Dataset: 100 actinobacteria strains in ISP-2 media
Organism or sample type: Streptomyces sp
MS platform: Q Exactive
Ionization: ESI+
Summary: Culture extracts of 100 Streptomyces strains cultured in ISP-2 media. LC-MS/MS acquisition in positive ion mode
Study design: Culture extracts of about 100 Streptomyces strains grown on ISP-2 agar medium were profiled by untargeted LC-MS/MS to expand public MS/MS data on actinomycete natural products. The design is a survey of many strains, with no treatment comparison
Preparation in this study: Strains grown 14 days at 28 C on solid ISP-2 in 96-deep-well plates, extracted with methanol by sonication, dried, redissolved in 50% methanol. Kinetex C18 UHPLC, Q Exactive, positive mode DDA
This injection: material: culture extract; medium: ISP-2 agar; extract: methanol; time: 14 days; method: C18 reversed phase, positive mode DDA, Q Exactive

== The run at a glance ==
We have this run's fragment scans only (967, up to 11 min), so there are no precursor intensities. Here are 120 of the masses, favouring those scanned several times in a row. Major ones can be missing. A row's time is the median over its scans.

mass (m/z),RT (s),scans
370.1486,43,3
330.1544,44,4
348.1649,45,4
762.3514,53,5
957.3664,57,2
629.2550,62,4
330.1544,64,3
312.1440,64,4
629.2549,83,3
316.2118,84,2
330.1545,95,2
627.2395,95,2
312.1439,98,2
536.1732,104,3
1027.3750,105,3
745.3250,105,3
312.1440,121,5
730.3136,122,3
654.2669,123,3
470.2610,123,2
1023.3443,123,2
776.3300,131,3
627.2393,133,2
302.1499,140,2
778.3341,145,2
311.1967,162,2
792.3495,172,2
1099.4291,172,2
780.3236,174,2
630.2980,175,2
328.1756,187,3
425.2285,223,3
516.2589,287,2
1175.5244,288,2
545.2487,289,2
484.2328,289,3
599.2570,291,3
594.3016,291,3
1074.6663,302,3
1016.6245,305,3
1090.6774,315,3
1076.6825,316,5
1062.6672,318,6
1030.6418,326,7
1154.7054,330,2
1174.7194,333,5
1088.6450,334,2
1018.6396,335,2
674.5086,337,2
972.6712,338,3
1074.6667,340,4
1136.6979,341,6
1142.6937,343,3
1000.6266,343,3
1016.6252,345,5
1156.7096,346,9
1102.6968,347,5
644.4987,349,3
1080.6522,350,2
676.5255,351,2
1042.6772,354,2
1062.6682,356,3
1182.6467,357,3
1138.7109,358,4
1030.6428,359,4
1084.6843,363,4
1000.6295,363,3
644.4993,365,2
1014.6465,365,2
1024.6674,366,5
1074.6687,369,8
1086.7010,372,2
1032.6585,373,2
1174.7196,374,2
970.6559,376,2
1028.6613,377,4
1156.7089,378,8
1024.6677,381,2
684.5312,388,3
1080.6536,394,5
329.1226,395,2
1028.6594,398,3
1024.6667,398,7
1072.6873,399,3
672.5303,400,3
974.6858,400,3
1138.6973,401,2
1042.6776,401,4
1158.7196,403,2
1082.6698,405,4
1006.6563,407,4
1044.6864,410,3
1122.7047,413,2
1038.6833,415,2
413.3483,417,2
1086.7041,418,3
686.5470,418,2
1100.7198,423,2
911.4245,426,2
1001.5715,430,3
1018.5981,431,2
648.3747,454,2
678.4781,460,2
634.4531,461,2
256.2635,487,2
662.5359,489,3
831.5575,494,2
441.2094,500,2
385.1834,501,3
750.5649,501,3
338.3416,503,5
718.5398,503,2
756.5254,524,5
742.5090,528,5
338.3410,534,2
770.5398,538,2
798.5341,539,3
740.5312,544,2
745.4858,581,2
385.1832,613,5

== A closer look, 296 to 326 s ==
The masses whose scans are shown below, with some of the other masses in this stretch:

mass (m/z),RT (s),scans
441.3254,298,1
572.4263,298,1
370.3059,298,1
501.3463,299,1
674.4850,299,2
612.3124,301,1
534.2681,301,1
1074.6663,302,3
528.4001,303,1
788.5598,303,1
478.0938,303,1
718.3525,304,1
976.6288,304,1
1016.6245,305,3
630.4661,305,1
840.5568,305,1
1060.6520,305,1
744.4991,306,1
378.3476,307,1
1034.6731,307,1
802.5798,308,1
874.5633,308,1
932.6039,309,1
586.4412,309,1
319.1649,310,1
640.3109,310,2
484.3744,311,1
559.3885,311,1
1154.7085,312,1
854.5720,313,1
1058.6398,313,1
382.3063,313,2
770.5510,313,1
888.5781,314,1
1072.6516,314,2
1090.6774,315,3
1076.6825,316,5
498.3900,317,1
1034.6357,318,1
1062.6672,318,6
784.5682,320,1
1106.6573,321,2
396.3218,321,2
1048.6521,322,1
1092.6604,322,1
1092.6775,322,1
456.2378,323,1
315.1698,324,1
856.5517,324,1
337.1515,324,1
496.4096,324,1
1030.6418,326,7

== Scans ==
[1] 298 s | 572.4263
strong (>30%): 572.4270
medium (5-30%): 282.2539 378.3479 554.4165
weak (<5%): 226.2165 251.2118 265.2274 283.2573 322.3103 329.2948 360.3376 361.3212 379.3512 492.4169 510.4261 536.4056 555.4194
Precursor loses H2O to 554.4165. Tentative formulas, best first: C30H58N3O7+ 0.57. If right, neutral C30H57N3O7, [M+H]+. Assuming C30H58N3O7+: assigned ions: 554.4165 C30H56N3O6+, 510.4261 C29H56N3O4+, 378.3479 C23H44N3O+, 282.2539 C16H32N3O+, 265.2274 C16H29N2O+, 226.2165 C14H28NO+.

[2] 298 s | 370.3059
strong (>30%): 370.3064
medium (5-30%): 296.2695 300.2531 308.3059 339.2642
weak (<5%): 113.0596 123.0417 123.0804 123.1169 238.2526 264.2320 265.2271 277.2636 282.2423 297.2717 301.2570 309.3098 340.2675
Peaks explained: 339.2642 C19H35N2O3+, 308.3059 C19H38N3+, 300.2531 C17H34NO3+, 296.2695 C17H34N3O+. Likely formula C20H39N3O3 ([M+H]+, ion C20H40N3O3+). Confidence 0.95.

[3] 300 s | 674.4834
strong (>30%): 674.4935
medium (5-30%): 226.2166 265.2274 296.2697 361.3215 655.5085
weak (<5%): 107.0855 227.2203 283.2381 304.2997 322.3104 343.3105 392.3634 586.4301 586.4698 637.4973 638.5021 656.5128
Small ions: 107.0855 C8H11+.

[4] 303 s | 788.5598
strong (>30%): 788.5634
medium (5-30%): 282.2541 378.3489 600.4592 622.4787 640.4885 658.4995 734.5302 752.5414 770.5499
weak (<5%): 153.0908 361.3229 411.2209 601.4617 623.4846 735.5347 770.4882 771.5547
Precursor loses H2O to 770.5499, 2 H2O to 752.5414, 3 H2O to 734.5302.

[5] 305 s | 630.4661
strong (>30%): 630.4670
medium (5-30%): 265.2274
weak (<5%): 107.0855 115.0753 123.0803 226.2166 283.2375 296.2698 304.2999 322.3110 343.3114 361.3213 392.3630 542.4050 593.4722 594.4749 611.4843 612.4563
Precursor loses H2O to 612.4563. Small ions: 107.0855 C8H11+. Tentative formulas, best first: C33H64N3O8+ 0.34.

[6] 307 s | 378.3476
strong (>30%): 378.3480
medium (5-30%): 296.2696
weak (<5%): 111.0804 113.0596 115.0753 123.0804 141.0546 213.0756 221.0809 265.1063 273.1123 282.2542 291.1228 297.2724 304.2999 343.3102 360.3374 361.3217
Assigned ions: 360.3374 C23H42N3+, 343.3102 C23H39N2+, 296.2696 C17H34N3O+, 282.2542 C16H32N3O+, 123.0804 C8H11O+, 111.0804 C7H11O+. Likely formula C23H43N3O ([M+H]+, ion C23H44N3O+). Confidence 0.94.

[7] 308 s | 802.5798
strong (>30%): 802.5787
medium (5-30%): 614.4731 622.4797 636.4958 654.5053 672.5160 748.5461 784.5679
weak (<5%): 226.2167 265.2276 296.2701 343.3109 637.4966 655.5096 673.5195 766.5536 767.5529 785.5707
Precursor loses H2O to 784.5679, 3 H2O to 748.5461.

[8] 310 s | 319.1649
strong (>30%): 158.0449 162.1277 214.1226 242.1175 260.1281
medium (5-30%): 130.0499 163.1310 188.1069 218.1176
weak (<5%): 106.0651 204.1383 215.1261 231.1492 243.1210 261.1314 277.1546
Fragments: 242.1175 C15H16NO2+, 214.1226 C14H16NO+, 162.1277 C11H16N+. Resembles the [M+H]+ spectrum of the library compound (CC(=O)NC(CC(=O)c1ccccc1N)C(=O)O, m/z 251.1026); the precursor differs by +C5H8. 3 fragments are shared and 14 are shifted. Likely C17H22N2O4, observed as [M+H]+. The formula is firmer than the structure.

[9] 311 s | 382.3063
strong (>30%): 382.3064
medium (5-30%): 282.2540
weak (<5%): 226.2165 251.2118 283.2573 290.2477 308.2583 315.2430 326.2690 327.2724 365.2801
Assigned ions: 326.2690 C19H36NO3+, 282.2540 C16H32N3O+. Likely formula C21H39N3O3 ([M+H]+, ion C21H40N3O3+). Confidence 0.87.

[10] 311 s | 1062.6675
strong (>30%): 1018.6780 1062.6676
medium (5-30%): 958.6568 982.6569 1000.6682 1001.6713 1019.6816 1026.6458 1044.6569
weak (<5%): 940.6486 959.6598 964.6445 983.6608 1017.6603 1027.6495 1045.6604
Ion formula C53H96N3O18+; adduct and structure open. Another ion of the same compound would help confirm this. Confidence 0.91.

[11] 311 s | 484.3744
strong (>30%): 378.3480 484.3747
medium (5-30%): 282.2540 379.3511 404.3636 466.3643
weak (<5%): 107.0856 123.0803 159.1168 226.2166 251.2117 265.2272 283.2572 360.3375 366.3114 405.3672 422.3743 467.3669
Fragments: 466.3643 C26H48N3O4+, 378.3480 C23H44N3O+, 282.2540 C16H32N3O+. Ion formula probably C26H50N3O5+. Confidence 0.67.

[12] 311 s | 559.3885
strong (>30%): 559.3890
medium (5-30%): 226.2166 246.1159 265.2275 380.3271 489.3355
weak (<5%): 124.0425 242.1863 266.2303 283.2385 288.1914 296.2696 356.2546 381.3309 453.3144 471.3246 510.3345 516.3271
Not annotated.

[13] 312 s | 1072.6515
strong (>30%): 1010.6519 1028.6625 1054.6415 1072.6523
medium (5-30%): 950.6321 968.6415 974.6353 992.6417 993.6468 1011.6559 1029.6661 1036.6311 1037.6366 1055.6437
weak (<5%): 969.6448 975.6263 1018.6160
Precursor loses H2O to 1054.6415, 2 H2O to 1036.6311, CO2 to 1028.6625.

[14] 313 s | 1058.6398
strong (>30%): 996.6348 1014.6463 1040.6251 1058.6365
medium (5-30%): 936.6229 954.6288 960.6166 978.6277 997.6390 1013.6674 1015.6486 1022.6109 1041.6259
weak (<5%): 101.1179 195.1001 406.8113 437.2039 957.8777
Precursor loses H2O to 1040.6251, CO2 to 1014.6463.

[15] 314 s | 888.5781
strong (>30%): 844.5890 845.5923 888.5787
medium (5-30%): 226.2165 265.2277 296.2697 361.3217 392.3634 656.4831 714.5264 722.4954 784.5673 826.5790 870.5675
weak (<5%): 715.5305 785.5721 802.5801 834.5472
Precursor loses H2O to 870.5675, CO2 to 844.5890.

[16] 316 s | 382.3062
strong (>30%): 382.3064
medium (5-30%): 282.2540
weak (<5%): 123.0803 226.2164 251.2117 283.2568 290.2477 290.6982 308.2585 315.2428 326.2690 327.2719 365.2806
Likely formula C21H39N3O3 ([M+H]+, ion C21H40N3O3+). Confidence 0.87.

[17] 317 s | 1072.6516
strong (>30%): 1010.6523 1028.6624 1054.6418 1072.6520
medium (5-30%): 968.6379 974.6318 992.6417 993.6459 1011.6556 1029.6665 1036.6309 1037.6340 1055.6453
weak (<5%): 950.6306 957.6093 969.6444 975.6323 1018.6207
Precursor loses H2O to 1054.6418, 2 H2O to 1036.6309, CO2 to 1028.6624.

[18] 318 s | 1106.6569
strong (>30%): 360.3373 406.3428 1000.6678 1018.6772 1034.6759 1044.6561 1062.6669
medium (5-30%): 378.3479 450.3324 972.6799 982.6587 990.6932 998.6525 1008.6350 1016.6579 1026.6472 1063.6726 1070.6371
Precursor loses 2 H2O to 1070.6371, CO2 to 1062.6669.

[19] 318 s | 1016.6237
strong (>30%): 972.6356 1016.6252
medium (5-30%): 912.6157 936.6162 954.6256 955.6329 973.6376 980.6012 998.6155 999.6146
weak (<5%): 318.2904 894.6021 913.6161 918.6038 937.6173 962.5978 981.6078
Precursor loses H2O to 998.6155, 2 H2O to 980.6012, CO2 to 972.6356. Likely formula C51H89N3O17 ([M+H]+, ion C51H90N3O17+). Confidence 0.80. Class: Macrolides and analogues.

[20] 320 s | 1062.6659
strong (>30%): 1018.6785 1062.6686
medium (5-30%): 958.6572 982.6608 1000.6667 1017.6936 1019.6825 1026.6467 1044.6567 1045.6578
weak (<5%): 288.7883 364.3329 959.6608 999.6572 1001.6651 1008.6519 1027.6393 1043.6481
Precursor loses H2O to 1044.6567, 2 H2O to 1026.6467, CO2 to 1018.6785. Ion formula probably C53H96N3O18+. Another ion of the same compound would help confirm this. Confidence 0.85.

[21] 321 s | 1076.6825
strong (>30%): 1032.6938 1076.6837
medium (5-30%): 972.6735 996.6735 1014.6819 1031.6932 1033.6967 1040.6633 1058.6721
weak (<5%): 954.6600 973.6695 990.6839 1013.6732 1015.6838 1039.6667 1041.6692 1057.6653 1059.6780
Precursor loses H2O to 1058.6721, CO2 to 1032.6938. Ion formula probably C54H98N3O18+. Confidence 0.61.

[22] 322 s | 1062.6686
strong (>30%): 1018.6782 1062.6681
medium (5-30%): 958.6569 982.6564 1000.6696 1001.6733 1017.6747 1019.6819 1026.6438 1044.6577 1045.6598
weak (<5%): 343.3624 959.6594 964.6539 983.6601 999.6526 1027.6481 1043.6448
Precursor loses H2O to 1044.6577, 2 H2O to 1026.6438, CO2 to 1018.6782. Ion formula probably C53H96N3O18+. Another ion of the same compound would help confirm this. Confidence 0.85.

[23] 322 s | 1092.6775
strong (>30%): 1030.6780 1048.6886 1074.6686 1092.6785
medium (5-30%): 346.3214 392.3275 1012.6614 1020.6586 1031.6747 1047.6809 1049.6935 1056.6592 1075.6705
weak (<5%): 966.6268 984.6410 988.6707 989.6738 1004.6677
Precursor loses H2O to 1074.6686, 2 H2O to 1056.6592, CO2 to 1048.6886.

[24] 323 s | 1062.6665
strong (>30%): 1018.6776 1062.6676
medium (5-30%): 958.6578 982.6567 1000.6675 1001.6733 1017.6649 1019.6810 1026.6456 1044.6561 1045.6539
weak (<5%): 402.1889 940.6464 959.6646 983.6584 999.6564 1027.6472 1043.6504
Precursor loses H2O to 1044.6561, 2 H2O to 1026.6456, CO2 to 1018.6776. Ion formula probably C53H96N3O18+. Another ion of the same compound would help confirm this. Confidence 0.83.

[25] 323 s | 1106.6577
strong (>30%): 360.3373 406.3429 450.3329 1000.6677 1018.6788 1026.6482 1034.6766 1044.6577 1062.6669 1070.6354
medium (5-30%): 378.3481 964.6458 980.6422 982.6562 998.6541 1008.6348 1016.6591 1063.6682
Precursor loses 2 H2O to 1070.6354, CO2 to 1062.6669.

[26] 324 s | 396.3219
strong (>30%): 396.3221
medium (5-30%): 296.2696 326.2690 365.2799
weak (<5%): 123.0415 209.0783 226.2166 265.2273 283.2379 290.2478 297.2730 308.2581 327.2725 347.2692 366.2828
Precursor loses CH5N to 365.2799. Fragment formulas: 365.2799 C21H37N2O3+, 326.2690 C19H36NO3+, 308.2581 C19H34NO2+, 296.2696 C17H34N3O+, 283.2379 C16H31N2O2+, 265.2273 C16H29N2O+. Likely formula C22H41N3O3 ([M+H]+, ion C22H42N3O3+). Confidence 0.75.

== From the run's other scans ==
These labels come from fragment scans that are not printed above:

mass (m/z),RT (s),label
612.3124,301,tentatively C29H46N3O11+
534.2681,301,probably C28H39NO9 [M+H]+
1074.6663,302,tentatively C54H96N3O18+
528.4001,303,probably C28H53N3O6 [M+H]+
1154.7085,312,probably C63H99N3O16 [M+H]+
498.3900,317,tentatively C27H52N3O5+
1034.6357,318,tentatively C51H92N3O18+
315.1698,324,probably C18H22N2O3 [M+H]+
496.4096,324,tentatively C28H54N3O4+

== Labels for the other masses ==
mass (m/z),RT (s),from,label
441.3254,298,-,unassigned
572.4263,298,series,"probably an ethoxylated polymer, in a series 44.026 Da apart in neutral mass"
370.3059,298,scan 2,probably C20H39N3O3 [M+H]+
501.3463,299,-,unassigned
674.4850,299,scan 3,unassigned
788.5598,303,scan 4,unassigned
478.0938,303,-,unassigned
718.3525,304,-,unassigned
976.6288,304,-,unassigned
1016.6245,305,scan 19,probably C51H89N3O17 [M+H]+
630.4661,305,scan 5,unassigned
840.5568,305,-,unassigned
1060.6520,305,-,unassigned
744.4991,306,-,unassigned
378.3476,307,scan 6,probably C23H43N3O [M+H]+
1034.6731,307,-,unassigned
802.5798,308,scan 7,unassigned
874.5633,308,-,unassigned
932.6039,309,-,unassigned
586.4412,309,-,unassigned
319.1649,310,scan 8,probably C17H22N2O4 [M+H]+
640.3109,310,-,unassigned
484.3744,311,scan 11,tentatively C26H50N3O5+
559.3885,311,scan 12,unassigned
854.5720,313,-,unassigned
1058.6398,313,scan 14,unassigned
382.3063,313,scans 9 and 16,probably C21H39N3O3 [M+H]+
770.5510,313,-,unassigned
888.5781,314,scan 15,unassigned
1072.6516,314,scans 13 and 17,unassigned
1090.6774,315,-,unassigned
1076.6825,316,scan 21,tentatively C54H98N3O18+
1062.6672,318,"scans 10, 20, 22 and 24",probably C53H96N3O18+
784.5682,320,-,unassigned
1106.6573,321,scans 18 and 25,unassigned
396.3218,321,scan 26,probably C22H41N3O3 [M+H]+
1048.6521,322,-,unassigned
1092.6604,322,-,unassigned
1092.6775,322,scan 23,unassigned
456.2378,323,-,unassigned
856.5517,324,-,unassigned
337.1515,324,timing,probably [M+Na]+ of the molecule that gives 315.1698 (C18H22N2O3)
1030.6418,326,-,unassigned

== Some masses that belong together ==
- At 324 s, 2 masses probably come from one molecule, C18H22N2O3: 315.1698 [M+H]+ and 337.1515 [M+Na]+.